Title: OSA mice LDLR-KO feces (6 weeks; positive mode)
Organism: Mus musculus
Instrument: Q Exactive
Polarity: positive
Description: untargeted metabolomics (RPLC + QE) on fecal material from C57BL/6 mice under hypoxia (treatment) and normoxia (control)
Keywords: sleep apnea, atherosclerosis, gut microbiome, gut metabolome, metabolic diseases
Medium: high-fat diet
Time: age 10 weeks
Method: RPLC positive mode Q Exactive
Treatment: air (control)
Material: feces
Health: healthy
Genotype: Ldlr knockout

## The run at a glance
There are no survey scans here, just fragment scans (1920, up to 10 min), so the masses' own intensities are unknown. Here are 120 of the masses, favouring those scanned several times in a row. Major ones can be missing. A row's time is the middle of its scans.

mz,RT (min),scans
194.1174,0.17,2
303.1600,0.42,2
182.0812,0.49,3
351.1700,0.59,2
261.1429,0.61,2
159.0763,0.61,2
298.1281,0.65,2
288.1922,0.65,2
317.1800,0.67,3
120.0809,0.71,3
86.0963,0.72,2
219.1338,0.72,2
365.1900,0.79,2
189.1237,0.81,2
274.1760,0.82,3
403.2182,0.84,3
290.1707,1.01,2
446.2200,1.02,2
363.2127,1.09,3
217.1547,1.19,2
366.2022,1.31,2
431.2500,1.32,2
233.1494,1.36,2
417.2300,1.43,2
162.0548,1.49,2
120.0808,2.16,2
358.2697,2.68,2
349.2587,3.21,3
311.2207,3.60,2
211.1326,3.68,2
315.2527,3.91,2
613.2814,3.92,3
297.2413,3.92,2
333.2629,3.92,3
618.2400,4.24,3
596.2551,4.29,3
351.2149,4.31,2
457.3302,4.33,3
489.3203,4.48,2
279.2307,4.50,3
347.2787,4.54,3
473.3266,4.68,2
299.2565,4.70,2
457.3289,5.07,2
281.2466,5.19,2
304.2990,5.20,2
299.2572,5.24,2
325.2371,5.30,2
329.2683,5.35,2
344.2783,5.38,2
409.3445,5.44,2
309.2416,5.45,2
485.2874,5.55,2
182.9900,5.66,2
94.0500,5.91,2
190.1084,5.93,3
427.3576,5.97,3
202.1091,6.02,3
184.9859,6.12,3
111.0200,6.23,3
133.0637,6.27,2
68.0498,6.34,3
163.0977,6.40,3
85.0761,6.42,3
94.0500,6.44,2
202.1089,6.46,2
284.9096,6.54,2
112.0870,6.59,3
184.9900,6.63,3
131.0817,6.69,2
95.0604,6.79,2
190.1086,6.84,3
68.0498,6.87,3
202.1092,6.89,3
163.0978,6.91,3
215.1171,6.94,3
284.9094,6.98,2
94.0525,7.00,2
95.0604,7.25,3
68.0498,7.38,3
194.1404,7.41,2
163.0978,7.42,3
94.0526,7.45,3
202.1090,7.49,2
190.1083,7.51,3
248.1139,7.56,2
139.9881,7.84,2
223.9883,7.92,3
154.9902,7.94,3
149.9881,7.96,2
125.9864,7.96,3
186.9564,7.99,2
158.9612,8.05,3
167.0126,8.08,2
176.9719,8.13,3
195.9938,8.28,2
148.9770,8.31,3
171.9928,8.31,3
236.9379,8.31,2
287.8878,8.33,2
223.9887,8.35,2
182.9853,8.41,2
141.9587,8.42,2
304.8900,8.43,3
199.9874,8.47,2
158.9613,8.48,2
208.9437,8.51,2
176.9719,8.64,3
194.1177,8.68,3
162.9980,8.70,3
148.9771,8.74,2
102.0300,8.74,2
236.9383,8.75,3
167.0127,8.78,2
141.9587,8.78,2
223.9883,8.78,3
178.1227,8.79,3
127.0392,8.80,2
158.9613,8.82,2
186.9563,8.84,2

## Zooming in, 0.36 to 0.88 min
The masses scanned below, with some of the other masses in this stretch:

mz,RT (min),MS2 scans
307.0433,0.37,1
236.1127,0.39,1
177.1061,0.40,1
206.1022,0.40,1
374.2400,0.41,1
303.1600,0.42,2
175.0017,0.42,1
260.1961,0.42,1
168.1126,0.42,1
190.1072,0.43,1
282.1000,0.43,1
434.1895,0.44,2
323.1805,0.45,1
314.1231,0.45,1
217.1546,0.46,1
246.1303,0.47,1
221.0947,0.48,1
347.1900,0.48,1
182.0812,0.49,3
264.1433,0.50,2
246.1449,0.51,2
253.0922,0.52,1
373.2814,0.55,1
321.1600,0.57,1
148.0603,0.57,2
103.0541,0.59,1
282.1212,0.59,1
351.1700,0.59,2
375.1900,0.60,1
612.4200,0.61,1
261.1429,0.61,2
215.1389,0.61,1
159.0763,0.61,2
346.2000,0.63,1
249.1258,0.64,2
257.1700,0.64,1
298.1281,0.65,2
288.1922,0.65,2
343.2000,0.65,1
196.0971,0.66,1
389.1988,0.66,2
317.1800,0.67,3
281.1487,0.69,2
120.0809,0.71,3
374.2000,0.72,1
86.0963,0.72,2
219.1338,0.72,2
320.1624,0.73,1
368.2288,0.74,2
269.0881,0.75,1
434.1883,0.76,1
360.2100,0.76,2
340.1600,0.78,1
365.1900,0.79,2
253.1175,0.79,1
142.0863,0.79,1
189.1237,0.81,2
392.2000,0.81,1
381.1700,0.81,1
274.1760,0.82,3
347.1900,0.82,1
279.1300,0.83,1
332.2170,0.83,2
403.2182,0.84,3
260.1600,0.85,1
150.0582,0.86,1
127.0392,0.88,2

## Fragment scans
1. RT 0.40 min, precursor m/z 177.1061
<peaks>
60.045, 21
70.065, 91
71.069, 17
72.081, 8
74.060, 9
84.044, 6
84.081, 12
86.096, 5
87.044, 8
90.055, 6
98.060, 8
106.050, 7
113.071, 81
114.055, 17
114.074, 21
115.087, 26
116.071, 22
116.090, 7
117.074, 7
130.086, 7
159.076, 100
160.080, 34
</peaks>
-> Likely Citrulline, NC(=O)NCCCC(N)C(=O)O (C6H13N3O3, [M+H]+). Class: Carboxylic acids and derivatives. The selected precursor is its M+1 isotope peak.

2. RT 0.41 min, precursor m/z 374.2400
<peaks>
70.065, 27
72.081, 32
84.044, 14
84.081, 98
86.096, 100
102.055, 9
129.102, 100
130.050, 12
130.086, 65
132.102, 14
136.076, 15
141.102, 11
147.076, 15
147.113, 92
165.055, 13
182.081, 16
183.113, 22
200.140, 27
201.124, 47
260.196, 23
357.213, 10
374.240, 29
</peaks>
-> Tentatively asparagylleucyllysine, CC(C)CC(NC(=O)C(N)CC(N)=O)C(=O)NC(CCCCN)C(=O)O or a related isomer (C16H31N5O5, [M+H]+).
Ranked candidates for C16H31N5O5 [M+H]+: asparagylleucyllysine, CC(C)CC(NC(=O)C(N)CC(N)=O)C(=O)NC(CCCCN)C(=O)O, p=0.21 | asparagylisoleucyllysine, CCC(C)C(NC(=O)C(N)CC(N)=O)C(=O)NC(CCCCN)C(=O)O, p=0.07 | something else, p=0.72
Fragment ions: m/z 70.065 C4H8N+ | m/z 72.081 C4H10N+ | m/z 84.044 C4H6NO+ | m/z 84.081 C5H10N+ | m/z 86.096 C5H12N+ | m/z 102.055 C4H8NO2+ | m/z 129.102 C6H13N2O+ | m/z 130.050 C5H8NO3+ | m/z 130.086 C6H12NO2+ | m/z 132.102 C6H14NO2+ | m/z 136.076 C8H10NO+ | m/z 141.102 C7H13N2O+ | m/z 147.076 C5H11N2O3+ | m/z 147.113 C6H15N2O2+ | m/z 165.055 C9H9O3+ | m/z 182.081 C9H12NO3+ | m/z 183.113 C9H15N2O2+ | m/z 200.140 C9H18N3O2+ | m/z 201.124 C9H17N2O3+ | m/z 260.196 C12H26N3O3+ | m/z 357.213 C16H29N4O5+ | m/z 374.240 C16H32N5O5+ precursor

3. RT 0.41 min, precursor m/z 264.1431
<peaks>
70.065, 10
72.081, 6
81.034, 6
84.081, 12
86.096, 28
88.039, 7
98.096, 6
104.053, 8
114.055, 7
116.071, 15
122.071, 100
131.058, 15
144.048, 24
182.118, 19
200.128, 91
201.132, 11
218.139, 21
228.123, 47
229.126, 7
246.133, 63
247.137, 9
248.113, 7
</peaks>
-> Likely formula C11H21NO6 ([M+H]+, ion C11H22NO6+). Class: Carboxylic acids and derivatives.
Ranked candidates for C11H21NO6 [M+H]+: CC(C)CC(NCC(=O)C(O)C(O)CO)C(=O)O, p=0.19 | CC(C)CC(NCC1(O)OCC(O)C1O)C(=O)O (in silico), p=0.06 | something else, p=0.75
Fragment ions: m/z 70.065 C4H8N+ | m/z 72.081 C4H10N+ | m/z 81.034 C5H5O+ | m/z 84.081 C5H10N+ | m/z 86.096 C5H12N+ | m/z 88.039 C3H6NO2+ | m/z 98.096 C6H12N+ | m/z 114.055 C5H8NO2+ | m/z 116.071 C5H10NO2+ | m/z 182.118 C10H16NO2+ | m/z 200.128 C10H18NO3+ | m/z 218.139 C10H20NO4+ | m/z 228.123 C11H18NO4+ | m/z 246.133 C11H20NO5+ | m/z 248.113 C10H18NO6+

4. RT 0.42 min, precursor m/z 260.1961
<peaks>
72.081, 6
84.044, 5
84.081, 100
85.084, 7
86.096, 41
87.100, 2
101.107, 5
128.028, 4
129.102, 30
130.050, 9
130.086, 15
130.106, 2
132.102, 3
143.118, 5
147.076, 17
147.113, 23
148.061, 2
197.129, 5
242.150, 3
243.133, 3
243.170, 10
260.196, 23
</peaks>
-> Composition C12H26N3O3+; not identified further. Class: Carboxylic acids and derivatives.
Fragment ions: m/z 72.081 C4H10N+ | m/z 84.044 C4H6NO+ | m/z 84.081 C5H10N+ | m/z 86.096 C5H12N+ | m/z 101.107 C5H13N2+ | m/z 129.102 C6H13N2O+ | m/z 130.050 C5H8NO3+ | m/z 130.086 C6H12NO2+ | m/z 143.118 C7H15N2O+ | m/z 147.076 C5H11N2O3+ | m/z 147.113 C6H15N2O2+ | m/z 197.129 C10H17N2O2+ | m/z 243.170 C12H23N2O3+ | m/z 260.196 C12H26N3O3+ precursor

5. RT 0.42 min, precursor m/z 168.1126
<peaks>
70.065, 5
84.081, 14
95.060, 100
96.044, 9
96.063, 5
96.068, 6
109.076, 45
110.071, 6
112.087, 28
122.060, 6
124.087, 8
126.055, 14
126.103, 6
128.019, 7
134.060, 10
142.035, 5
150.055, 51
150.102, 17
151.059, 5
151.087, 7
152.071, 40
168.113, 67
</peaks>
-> Likely formula C8H13N3O ([M+H]+, ion C8H14N3O+).
Ranked candidates for C8H13N3O [M+H]+: CC(=O)N(C)CCc1c[nH]cn1 (in silico), p=0.15 | N-[2-(1H-imidazol-5-yl)ethyl]propanamide, CCC(=O)NCCc1cnc[nH]1 (in silico), p=0.04 | something else, p=0.81
Fragment ions: m/z 70.065 C4H8N+ | m/z 84.081 C5H10N+ | m/z 95.060 C5H7N2+ | m/z 96.044 C5H6NO+ | m/z 109.076 C6H9N2+ | m/z 110.071 C5H8N3+ | m/z 112.087 C5H10N3+ | m/z 122.060 C7H8NO+ | m/z 124.087 C6H10N3+ | m/z 126.103 C6H12N3+ | m/z 150.102 C8H12N3+ | m/z 151.087 C8H11N2O+ | m/z 168.113 C8H14N3O+ precursor

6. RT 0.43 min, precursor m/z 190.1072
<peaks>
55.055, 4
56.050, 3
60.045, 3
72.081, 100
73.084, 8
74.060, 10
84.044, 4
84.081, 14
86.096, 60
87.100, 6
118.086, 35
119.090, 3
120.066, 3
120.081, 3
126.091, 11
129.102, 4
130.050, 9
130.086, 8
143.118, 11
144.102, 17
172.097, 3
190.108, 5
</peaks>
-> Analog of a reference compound (CCCC(NC(=O)CC)C(=O)O); mass difference +15.9949, +O. Formula C8H15NO4, [M+H]+. The formula is firmer than the structure.
Fragment ions: m/z 55.055 C4H7+ | m/z 60.045 C2H6NO+ | m/z 72.081 C4H10N+ | m/z 74.060 C3H8NO+ | m/z 84.081 C5H10N+ | m/z 86.096 C5H12N+ | m/z 118.086 C5H12NO2+ | m/z 120.066 C4H10NO3+ | m/z 144.102 C7H14NO2+ | m/z 172.097 C8H14NO3+ | m/z 190.108 C8H16NO4+ precursor

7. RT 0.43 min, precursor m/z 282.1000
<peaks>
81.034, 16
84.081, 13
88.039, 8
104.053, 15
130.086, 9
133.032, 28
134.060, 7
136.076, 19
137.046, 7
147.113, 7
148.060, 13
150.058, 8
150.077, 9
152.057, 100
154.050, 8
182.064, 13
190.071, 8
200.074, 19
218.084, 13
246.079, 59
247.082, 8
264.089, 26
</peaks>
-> Likely formula C10H19NO6S ([M+H]+, ion C10H20NO6S+).
Ranked candidates for C10H19NO6S [M+H]+: CSCCC(NC(=O)C(O)CC(O)CO)C(=O)O (in silico), p=0.08 | CSCCC(NCC(=O)C(O)C(O)CO)C(=O)O, p=0.05 | something else, p=0.87
Fragment ions: m/z 81.034 C5H5O+ | m/z 84.081 C5H10N+ | m/z 88.039 C3H6NO2+ | m/z 104.053 C4H10NS+ | m/z 130.086 C6H12NO2+ | m/z 133.032 C5H9O2S+ | m/z 134.060 C8H8NO+ | m/z 136.076 C8H10NO+ | m/z 148.060 C5H10NO4+ | m/z 150.058 C5H12NO2S+ | m/z 150.077 C5H12NO4+ | m/z 152.057 C4H10NO5+ | m/z 154.050 C7H8NO3+ | m/z 182.064 C9H12NOS+ | m/z 190.071 C7H12NO5+ | m/z 200.074 C9H14NO2S+ | m/z 218.084 C9H16NO3S+ | m/z 246.079 C10H16NO4S+ | m/z 264.089 C10H18NO5S+

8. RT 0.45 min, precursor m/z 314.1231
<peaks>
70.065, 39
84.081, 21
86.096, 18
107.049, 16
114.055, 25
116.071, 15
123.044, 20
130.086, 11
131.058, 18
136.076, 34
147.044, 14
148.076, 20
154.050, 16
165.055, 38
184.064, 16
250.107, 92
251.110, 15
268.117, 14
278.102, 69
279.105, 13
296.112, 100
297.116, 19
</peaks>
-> Likely formula C14H19NO7 ([M+H]+, ion C14H20NO7+).
Ranked candidates for C14H19NO7 [M+H]+: O=C(O)C(Cc1ccc(O)cc1)NCC1(O)OCC(O)C1O (in silico), p=0.13 | O=C(O)C(Cc1ccc(O)cc1)NCC(=O)C(O)C(O)CO (in silico), p=0.06 | something else, p=0.81
Fragment ions: m/z 70.065 C4H8N+ | m/z 84.081 C5H10N+ | m/z 86.096 C5H12N+ | m/z 107.049 C7H7O+ | m/z 114.055 C5H8NO2+ | m/z 116.071 C5H10NO2+ | m/z 123.044 C7H7O2+ | m/z 130.086 C6H12NO2+ | m/z 136.076 C8H10NO+ | m/z 147.044 C9H7O2+ | m/z 148.076 C9H10NO+ | m/z 154.050 C7H8NO3+ | m/z 165.055 C9H9O3+ | m/z 250.107 C13H16NO4+ | m/z 268.117 C13H18NO5+ | m/z 278.102 C14H16NO5+ | m/z 296.112 C14H18NO6+

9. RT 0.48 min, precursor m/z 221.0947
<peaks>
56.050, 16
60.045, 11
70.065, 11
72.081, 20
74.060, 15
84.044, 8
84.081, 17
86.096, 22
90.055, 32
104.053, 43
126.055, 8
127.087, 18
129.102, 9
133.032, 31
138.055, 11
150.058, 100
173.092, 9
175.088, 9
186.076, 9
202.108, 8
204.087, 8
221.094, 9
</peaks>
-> Tentatively Alanyl-methionine, CSCCC(NC(=O)C(C)N)C(=O)O or a related isomer (C8H16N2O3S, [M+H]+).
Fragment ions: m/z 56.050 C3H6N+ | m/z 60.045 C2H6NO+ | m/z 70.065 C4H8N+ | m/z 72.081 C4H10N+ | m/z 74.060 C3H8NO+ | m/z 84.044 C4H6NO+ | m/z 84.081 C5H10N+ | m/z 86.096 C5H12N+ | m/z 90.055 C3H8NO2+ | m/z 104.053 C4H10NS+ | m/z 126.055 C6H8NO2+ | m/z 127.087 C6H11N2O+ | m/z 129.102 C6H13N2O+ | m/z 133.032 C5H9O2S+ | m/z 138.055 C7H8NO2+ | m/z 150.058 C5H12NO2S+ | m/z 173.092 C7H13N2O3+ | m/z 221.094 C8H17N2O3S+ precursor

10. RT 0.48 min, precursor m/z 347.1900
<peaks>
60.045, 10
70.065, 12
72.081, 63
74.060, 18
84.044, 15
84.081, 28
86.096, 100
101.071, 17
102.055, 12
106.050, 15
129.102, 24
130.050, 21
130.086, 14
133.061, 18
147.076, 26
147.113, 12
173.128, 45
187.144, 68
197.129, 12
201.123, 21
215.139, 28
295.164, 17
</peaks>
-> Likely formula C14H26N4O6 ([M+H]+, ion C14H27N4O6+).
Fragment ions: m/z 60.045 C2H6NO+ | m/z 70.065 C4H8N+ | m/z 72.081 C4H10N+ | m/z 74.060 C3H8NO+ | m/z 84.044 C4H6NO+ | m/z 84.081 C5H10N+ | m/z 86.096 C5H12N+ | m/z 101.071 C4H9N2O+ | m/z 102.055 C4H8NO2+ | m/z 106.050 C3H8NO3+ | m/z 129.102 C6H13N2O+ | m/z 130.050 C5H8NO3+ | m/z 130.086 C6H12NO2+ | m/z 133.061 C4H9N2O3+ | m/z 147.076 C5H11N2O3+ | m/z 147.113 C6H15N2O2+ | m/z 173.128 C8H17N2O2+ | m/z 187.144 C9H19N2O2+ | m/z 197.129 C10H17N2O2+ | m/z 201.123 C9H17N2O3+ | m/z 215.139 C10H19N2O3+ | m/z 295.164 C10H23N4O6+

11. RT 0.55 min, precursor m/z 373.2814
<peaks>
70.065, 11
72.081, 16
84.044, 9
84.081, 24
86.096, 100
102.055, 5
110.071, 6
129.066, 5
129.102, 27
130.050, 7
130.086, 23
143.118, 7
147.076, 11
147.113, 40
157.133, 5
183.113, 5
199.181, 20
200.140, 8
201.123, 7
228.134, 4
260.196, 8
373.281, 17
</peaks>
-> Tentatively leucylisoleucyllysine, CCC(C)C(NC(=O)C(N)CC(C)C)C(=O)NC(CCCCN)C(=O)O or a related isomer (C18H36N4O4, [M+H]+).
Fragment ions: m/z 70.065 C4H8N+ | m/z 72.081 C4H10N+ | m/z 84.044 C4H6NO+ | m/z 84.081 C5H10N+ | m/z 86.096 C5H12N+ | m/z 102.055 C4H8NO2+ | m/z 110.071 C5H8N3+ | m/z 129.066 C5H9N2O2+ | m/z 129.102 C6H13N2O+ | m/z 130.050 C5H8NO3+ | m/z 130.086 C6H12NO2+ | m/z 143.118 C7H15N2O+ | m/z 147.076 C5H11N2O3+ | m/z 147.113 C6H15N2O2+ | m/z 157.133 C8H17N2O+ | m/z 183.113 C9H15N2O2+ | m/z 199.181 C11H23N2O+ | m/z 200.140 C9H18N3O2+ | m/z 201.123 C9H17N2O3+ | m/z 228.134 C10H18N3O3+ | m/z 260.196 C12H26N3O3+ | m/z 373.281 C18H37N4O4+ precursor

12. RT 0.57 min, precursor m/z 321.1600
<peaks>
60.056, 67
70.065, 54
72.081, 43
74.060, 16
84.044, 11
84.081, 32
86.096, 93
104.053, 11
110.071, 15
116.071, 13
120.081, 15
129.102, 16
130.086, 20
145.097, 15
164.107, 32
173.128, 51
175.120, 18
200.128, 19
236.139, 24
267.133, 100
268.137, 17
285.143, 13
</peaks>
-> By mass alone: 120.081 C8H10N+, 116.071 C5H10NO2+, 86.096 C5H12N+, 84.081 C5H10N+, 84.044 C4H6NO+, 74.060 C3H8NO+, 72.081 C4H10N+, 70.065 C4H8N+. Possible markers: 86.096 (leucine or isoleucine immonium), 84.081 (lysine or pipecolate immonium), 70.065 (proline immonium).

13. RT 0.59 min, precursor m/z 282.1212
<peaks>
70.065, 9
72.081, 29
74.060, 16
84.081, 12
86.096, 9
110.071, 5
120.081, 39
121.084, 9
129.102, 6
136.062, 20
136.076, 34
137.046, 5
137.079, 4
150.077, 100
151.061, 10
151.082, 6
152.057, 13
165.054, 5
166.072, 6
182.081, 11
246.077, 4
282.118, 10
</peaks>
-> Composition C11H16N5O4+; not identified further.
Fragment ions: m/z 70.065 C4H8N+ | m/z 72.081 C4H10N+ | m/z 74.060 C3H8NO+ | m/z 84.081 C5H10N+ | m/z 86.096 C5H12N+ | m/z 110.071 C5H8N3+ | m/z 120.081 C8H10N+ | m/z 129.102 C6H13N2O+ | m/z 136.062 C5H6N5+ | m/z 136.076 C8H10NO+ | m/z 137.046 C5H5N4O+ | m/z 150.077 C6H8N5+ | m/z 151.061 C6H7N4O+ | m/z 152.057 C5H6N5O+ | m/z 166.072 C6H8N5O+ | m/z 182.081 C9H12NO3+ | m/z 282.118 C11H16N5O4+ precursor

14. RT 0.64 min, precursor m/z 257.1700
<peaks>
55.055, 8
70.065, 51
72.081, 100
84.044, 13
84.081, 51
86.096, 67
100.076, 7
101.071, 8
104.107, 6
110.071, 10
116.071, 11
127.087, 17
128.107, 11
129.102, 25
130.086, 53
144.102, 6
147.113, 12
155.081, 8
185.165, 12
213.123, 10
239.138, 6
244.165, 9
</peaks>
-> By mass alone: 104.107 C5H14NO+, 101.071 C4H9N2O+, 86.096 C5H12N+, 84.081 C5H10N+, 84.044 C4H6NO+, 72.081 C4H10N+, 70.065 C4H8N+, 55.055 C4H7+. Possible markers: 86.096 (leucine or isoleucine immonium), 84.081 (lysine or pipecolate immonium), 70.065 (proline immonium).

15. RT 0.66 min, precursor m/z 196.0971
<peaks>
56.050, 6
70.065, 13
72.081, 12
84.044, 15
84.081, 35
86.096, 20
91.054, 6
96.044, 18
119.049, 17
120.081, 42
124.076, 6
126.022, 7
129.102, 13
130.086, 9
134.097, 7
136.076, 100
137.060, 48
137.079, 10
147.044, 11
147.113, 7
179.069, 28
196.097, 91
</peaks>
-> Best ion formula, uncertain: C10H14NO3+.
Ranked candidates for C10H13NO3 [M+H]+: Tyrosine methyl ester, COC(=O)C(N)Cc1ccc(O)cc1, p=0.46 | something else, p=0.54
Fragment ions: m/z 56.050 C3H6N+ | m/z 70.065 C4H8N+ | m/z 72.081 C4H10N+ | m/z 84.044 C4H6NO+ | m/z 84.081 C5H10N+ | m/z 91.054 C7H7+ | m/z 96.044 C5H6NO+ | m/z 119.049 C8H7O+ | m/z 120.081 C8H10N+ | m/z 124.076 C7H10NO+ | m/z 130.086 C6H12NO2+ | m/z 134.097 C9H12N+ | m/z 136.076 C8H10NO+ | m/z 137.060 C8H9O2+ | m/z 147.044 C9H7O2+ | m/z 179.069 C10H11O3+ | m/z 196.097 C10H14NO3+ precursor

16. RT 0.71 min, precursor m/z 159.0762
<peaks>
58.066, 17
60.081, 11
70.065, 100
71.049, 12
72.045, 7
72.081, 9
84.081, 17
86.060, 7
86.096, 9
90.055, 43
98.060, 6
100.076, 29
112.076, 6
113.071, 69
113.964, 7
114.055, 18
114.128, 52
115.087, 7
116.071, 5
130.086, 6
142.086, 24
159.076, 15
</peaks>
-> Likely formula C6H10N2O3 ([M+H]+, ion C6H11N2O3+).
Ranked candidates for C6H10N2O3 [M+H]+: 6-methyl-2-oxo-1,3-diazinane-4-carboxylic acid, CC1CC(C(=O)O)NC(=O)N1, p=0.07 | 2-(5-methyl-2-oxoimidazolidin-4-yl)acetic acid, CC1NC(=O)NC1CC(=O)O, p=0.03 | CC(=N)C(=O)NC(C)C(=O)O (in silico), p=0.03 | something else, p=0.87
Fragment ions: m/z 58.066 C3H8N+ | m/z 60.081 C3H10N+ | m/z 70.065 C4H8N+ | m/z 71.049 C4H7O+ | m/z 72.045 C3H6NO+ | m/z 72.081 C4H10N+ | m/z 84.081 C5H10N+ | m/z 86.060 C4H8NO+ | m/z 90.055 C3H8NO2+ | m/z 98.060 C5H8NO+ | m/z 100.076 C5H10NO+ | m/z 113.071 C5H9N2O+ | m/z 114.055 C5H8NO2+ | m/z 115.087 C5H11N2O+ | m/z 116.071 C5H10NO2+ | m/z 159.076 C6H11N2O3+ precursor

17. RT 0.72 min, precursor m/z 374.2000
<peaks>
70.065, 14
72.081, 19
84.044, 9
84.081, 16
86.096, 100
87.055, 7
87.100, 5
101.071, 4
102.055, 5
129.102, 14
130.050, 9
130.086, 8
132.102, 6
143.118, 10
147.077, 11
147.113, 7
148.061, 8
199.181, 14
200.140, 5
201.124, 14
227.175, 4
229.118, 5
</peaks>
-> Best ion formula, uncertain: C15H28N5O6+. This spectrum alone may not be enough to confirm it.
Fragment ions: m/z 70.065 C4H8N+ | m/z 72.081 C4H10N+ | m/z 84.044 C4H6NO+ | m/z 84.081 C5H10N+ | m/z 86.096 C5H12N+ | m/z 87.055 C3H7N2O+ | m/z 101.071 C4H9N2O+ | m/z 102.055 C4H8NO2+ | m/z 129.102 C6H13N2O+ | m/z 130.050 C5H8NO3+ | m/z 130.086 C6H12NO2+ | m/z 132.102 C6H14NO2+ | m/z 143.118 C7H15N2O+ | m/z 147.077 C5H11N2O3+ | m/z 147.113 C6H15N2O2+ | m/z 199.181 C11H23N2O+ | m/z 200.140 C9H18N3O2+ | m/z 201.124 C9H17N2O3+ | m/z 227.175 C12H23N2O2+ | m/z 229.118 C10H17N2O4+

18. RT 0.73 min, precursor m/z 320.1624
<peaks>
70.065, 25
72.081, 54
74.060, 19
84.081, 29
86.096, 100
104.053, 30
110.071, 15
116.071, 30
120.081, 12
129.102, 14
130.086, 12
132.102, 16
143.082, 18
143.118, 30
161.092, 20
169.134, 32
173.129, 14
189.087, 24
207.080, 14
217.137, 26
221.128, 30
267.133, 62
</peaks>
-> Likely formula C13H25N3O4S ([M+H]+, ion C13H26N3O4S+).
Fragment ions: m/z 70.065 C4H8N+ | m/z 72.081 C4H10N+ | m/z 74.060 C3H8NO+ | m/z 84.081 C5H10N+ | m/z 86.096 C5H12N+ | m/z 104.053 C4H10NS+ | m/z 110.071 C5H8N3+ | m/z 116.071 C5H10NO2+ | m/z 120.081 C8H10N+ | m/z 129.102 C6H13N2O+ | m/z 130.086 C6H12NO2+ | m/z 132.102 C6H14NO2+ | m/z 143.082 C6H11N2O2+ | m/z 143.118 C7H15N2O+ | m/z 161.092 C6H13N2O3+ | m/z 169.134 C9H17N2O+ | m/z 173.129 C8H17N2O2+ | m/z 189.087 C7H13N2O4+ | m/z 207.080 C7H15N2O3S+ | m/z 217.137 C10H21N2OS+ | m/z 221.128 C12H17N2O2+

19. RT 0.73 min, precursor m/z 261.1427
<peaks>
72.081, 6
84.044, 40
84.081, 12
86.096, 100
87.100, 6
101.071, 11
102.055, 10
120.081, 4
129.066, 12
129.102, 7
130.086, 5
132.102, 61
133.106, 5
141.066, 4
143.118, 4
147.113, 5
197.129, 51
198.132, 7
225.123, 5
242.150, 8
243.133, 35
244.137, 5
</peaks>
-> Likely formula C11H20N2O5 ([M+H]+, ion C11H21N2O5+). Class: Carboxylic acids and derivatives.
Ranked candidates for C11H20N2O5 [M+H]+: Glu-Leu, CC(C)CC(NC(=O)C(N)CCC(=O)O)C(=O)O, p=0.19 | glutamylisoleucine, CCC(C)C(NC(=O)C(N)CCC(=O)O)C(=O)O, p=0.10 | something else, p=0.71
Fragment ions: m/z 72.081 C4H10N+ | m/z 84.044 C4H6NO+ | m/z 84.081 C5H10N+ | m/z 86.096 C5H12N+ | m/z 101.071 C4H9N2O+ | m/z 102.055 C4H8NO2+ | m/z 129.066 C5H9N2O2+ | m/z 129.102 C6H13N2O+ | m/z 130.086 C6H12NO2+ | m/z 132.102 C6H14NO2+ | m/z 141.066 C6H9N2O2+ | m/z 147.113 C6H15N2O2+ | m/z 197.129 C10H17N2O2+ | m/z 225.123 C11H17N2O3+ | m/z 243.133 C11H19N2O4+

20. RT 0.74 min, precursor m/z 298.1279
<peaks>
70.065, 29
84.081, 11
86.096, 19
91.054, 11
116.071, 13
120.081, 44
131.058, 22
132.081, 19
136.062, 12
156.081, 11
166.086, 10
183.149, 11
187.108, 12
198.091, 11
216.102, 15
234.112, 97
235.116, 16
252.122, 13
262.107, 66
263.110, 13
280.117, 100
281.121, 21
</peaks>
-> Likely formula C14H19NO6 ([M+H]+, ion C14H20NO6+).
Ranked candidates for C14H19NO6 [M+H]+: O=C(O)C(Cc1ccccc1)NCC1(O)OCC(O)C1O, p=0.24 | O=C(O)C(Cc1ccccc1)NCC(=O)C(O)C(O)CO, p=0.19 | something else, p=0.57
Fragment ions: m/z 70.065 C4H8N+ | m/z 84.081 C5H10N+ | m/z 86.096 C5H12N+ | m/z 91.054 C7H7+ | m/z 116.071 C5H10NO2+ | m/z 120.081 C8H10N+ | m/z 132.081 C9H10N+ | m/z 156.081 C11H10N+ | m/z 166.086 C9H12NO2+ | m/z 198.091 C13H12NO+ | m/z 216.102 C13H14NO2+ | m/z 234.112 C13H16NO3+ | m/z 252.122 C13H18NO4+ | m/z 262.107 C14H16NO4+ | m/z 280.117 C14H18NO5+

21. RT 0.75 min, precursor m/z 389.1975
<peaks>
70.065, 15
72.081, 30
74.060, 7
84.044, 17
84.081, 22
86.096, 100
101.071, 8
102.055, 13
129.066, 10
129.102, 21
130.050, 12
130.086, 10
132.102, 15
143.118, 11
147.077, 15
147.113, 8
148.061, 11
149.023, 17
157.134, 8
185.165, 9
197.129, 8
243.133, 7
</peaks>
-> By mass alone: 130.050 C5H8NO3+, 102.055 C4H8NO2+, 101.071 C4H9N2O+, 86.096 C5H12N+, 84.081 C5H10N+, 84.044 C4H6NO+, 74.060 C3H8NO+, 72.081 C4H10N+, 70.065 C4H8N+. Possible markers: 86.096 (leucine or isoleucine immonium), 84.081 (lysine or pipecolate immonium), 84.044 (glutamate or glutamine fragment).

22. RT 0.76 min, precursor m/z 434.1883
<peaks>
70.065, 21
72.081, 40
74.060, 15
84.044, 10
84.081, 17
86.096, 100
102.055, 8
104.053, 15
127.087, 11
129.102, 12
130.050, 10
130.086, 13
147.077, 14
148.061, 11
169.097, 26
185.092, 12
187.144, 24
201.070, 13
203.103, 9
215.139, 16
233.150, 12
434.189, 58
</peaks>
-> By mass alone: 130.050 C5H8NO3+, 102.055 C4H8NO2+, 86.096 C5H12N+, 84.081 C5H10N+, 84.044 C4H6NO+, 74.060 C3H8NO+, 72.081 C4H10N+, 70.065 C4H8N+. Possible markers: 86.096 (leucine or isoleucine immonium), 84.081 (lysine or pipecolate immonium), 70.065 (proline immonium).

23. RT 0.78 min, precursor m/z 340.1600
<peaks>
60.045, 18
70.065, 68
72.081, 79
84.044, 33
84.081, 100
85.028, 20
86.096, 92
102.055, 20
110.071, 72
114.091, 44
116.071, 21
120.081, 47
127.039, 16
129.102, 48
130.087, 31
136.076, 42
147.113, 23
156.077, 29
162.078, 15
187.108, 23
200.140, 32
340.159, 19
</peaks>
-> By mass alone: 120.081 C8H10N+, 116.071 C5H10NO2+, 102.055 C4H8NO2+, 86.096 C5H12N+, 85.028 C4H5O2+, 84.081 C5H10N+, 84.044 C4H6NO+, 72.081 C4H10N+, 70.065 C4H8N+, 60.045 C2H6NO+. Possible markers: 120.081 (phenylalanine immonium), 86.096 (leucine or isoleucine immonium), 84.081 (lysine or pipecolate immonium).

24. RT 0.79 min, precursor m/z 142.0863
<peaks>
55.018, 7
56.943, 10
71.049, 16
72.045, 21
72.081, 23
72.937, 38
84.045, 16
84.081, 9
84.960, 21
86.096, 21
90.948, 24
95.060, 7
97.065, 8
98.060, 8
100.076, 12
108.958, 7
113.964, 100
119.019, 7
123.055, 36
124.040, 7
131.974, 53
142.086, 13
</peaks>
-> Best ion formula, uncertain: C7H12NO2+. Some main peaks are unassigned, so the spectrum may be mixed.

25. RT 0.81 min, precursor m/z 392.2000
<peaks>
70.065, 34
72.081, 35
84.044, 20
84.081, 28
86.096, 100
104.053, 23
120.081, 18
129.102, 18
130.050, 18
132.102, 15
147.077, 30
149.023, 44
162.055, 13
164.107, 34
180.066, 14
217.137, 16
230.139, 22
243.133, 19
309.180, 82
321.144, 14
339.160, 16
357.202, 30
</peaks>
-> By mass alone: 130.050 C5H8NO3+, 120.081 C8H10N+, 86.096 C5H12N+, 84.081 C5H10N+, 84.044 C4H6NO+, 72.081 C4H10N+, 70.065 C4H8N+. Possible markers: 120.081 (phenylalanine immonium), 86.096 (leucine or isoleucine immonium), 84.081 (lysine or pipecolate immonium).

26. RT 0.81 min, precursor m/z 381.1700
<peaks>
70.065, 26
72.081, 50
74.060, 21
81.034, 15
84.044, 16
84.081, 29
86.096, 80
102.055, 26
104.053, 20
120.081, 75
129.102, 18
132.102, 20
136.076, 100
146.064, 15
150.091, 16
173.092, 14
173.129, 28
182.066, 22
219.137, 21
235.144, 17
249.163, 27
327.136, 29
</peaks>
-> By mass alone: 120.081 C8H10N+, 102.055 C4H8NO2+, 86.096 C5H12N+, 84.081 C5H10N+, 84.044 C4H6NO+, 74.060 C3H8NO+, 72.081 C4H10N+, 70.065 C4H8N+. Possible markers: 120.081 (phenylalanine immonium), 86.096 (leucine or isoleucine immonium), 84.081 (lysine or pipecolate immonium).

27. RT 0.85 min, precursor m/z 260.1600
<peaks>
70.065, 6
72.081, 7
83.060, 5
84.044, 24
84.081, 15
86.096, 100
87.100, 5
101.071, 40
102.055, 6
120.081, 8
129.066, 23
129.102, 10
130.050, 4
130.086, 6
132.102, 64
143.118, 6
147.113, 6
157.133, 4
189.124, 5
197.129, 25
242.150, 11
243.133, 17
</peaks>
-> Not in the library, but it fragments like gamma-Glutamylleucine (CC(C)CC(N=C(O)CCC(N)C(=O)O)C(=O)O) offset by -0.9840 = +HN -O. So [M+H]+ of C11H21N3O4. The scaffold is a hypothesis.
Fragment ions: m/z 83.060 C4H7N2+ | m/z 84.044 C4H6NO+ | m/z 86.096 C5H12N+ | m/z 101.071 C4H9N2O+ | m/z 102.055 C4H8NO2+ | m/z 129.066 C5H9N2O2+ | m/z 130.050 C5H8NO3+ | m/z 132.102 C6H14NO2+ | m/z 197.129 C10H17N2O2+ | m/z 242.150 C11H20N3O3+ | m/z 243.133 C11H19N2O4+

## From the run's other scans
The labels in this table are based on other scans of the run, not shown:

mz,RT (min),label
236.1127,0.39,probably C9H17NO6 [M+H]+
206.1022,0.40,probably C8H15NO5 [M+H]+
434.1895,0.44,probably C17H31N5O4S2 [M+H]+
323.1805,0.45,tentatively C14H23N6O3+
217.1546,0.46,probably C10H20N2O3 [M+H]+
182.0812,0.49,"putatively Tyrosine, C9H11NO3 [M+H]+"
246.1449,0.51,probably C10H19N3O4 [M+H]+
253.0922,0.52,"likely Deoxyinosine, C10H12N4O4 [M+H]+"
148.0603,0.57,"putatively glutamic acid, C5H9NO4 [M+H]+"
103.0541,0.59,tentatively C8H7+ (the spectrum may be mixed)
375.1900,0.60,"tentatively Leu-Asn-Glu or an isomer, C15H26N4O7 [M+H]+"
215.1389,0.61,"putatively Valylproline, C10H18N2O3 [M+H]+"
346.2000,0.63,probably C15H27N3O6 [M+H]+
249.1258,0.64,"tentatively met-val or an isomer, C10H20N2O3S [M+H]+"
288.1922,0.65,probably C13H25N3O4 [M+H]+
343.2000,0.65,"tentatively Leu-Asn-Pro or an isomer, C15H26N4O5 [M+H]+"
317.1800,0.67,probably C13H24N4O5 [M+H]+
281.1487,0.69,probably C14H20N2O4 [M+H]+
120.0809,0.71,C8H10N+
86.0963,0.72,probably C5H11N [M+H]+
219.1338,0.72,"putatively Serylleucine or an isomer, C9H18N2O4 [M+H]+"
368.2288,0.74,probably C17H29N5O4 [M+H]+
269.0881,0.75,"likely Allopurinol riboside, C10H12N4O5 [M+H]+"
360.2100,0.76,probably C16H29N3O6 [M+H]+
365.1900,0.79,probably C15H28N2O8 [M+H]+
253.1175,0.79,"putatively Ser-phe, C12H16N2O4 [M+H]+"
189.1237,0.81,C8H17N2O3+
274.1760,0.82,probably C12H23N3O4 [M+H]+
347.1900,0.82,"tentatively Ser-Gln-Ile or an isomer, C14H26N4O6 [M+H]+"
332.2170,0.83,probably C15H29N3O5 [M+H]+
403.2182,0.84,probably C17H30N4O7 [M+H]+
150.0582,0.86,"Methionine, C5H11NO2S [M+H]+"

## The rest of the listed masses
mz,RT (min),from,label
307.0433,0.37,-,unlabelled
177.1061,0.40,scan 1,perhaps an isotope peak of C6H14N3O3+
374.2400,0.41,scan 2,"tentatively asparagylleucyllysine or an isomer, C16H31N5O5 [M+H]+"
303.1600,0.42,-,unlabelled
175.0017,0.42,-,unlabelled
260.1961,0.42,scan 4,C12H26N3O3+
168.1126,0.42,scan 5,probably C8H13N3O [M+H]+
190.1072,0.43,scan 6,probably C8H15NO4 [M+H]+
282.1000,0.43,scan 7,probably C10H19NO6S [M+H]+
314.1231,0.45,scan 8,probably C14H19NO7 [M+H]+
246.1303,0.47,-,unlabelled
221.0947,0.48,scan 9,"tentatively Alanyl-methionine or an isomer, C8H16N2O3S [M+H]+"
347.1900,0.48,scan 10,probably C14H26N4O6 [M+H]+
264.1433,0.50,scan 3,probably C11H21NO6 [M+H]+
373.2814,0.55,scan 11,"tentatively leucylisoleucyllysine or an isomer, C18H36N4O4 [M+H]+"
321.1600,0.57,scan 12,unlabelled
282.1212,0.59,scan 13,C11H16N5O4+
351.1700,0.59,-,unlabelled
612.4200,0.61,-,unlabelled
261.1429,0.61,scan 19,probably C11H20N2O5 [M+H]+
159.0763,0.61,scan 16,probably C6H10N2O3 [M+H]+
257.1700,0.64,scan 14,unlabelled
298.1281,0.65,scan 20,probably C14H19NO6 [M+H]+
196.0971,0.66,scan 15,tentatively C10H14NO3+
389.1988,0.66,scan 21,unlabelled
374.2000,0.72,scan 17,tentatively C15H28N5O6+
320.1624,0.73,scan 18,probably C13H25N3O4S [M+H]+
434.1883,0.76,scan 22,unlabelled
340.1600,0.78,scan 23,unlabelled
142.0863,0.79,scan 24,tentatively C7H12NO2+ (the spectrum may be mixed)
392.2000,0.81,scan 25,unlabelled
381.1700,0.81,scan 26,unlabelled
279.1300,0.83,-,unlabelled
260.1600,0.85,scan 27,probably C11H21N3O4 [M+H]+
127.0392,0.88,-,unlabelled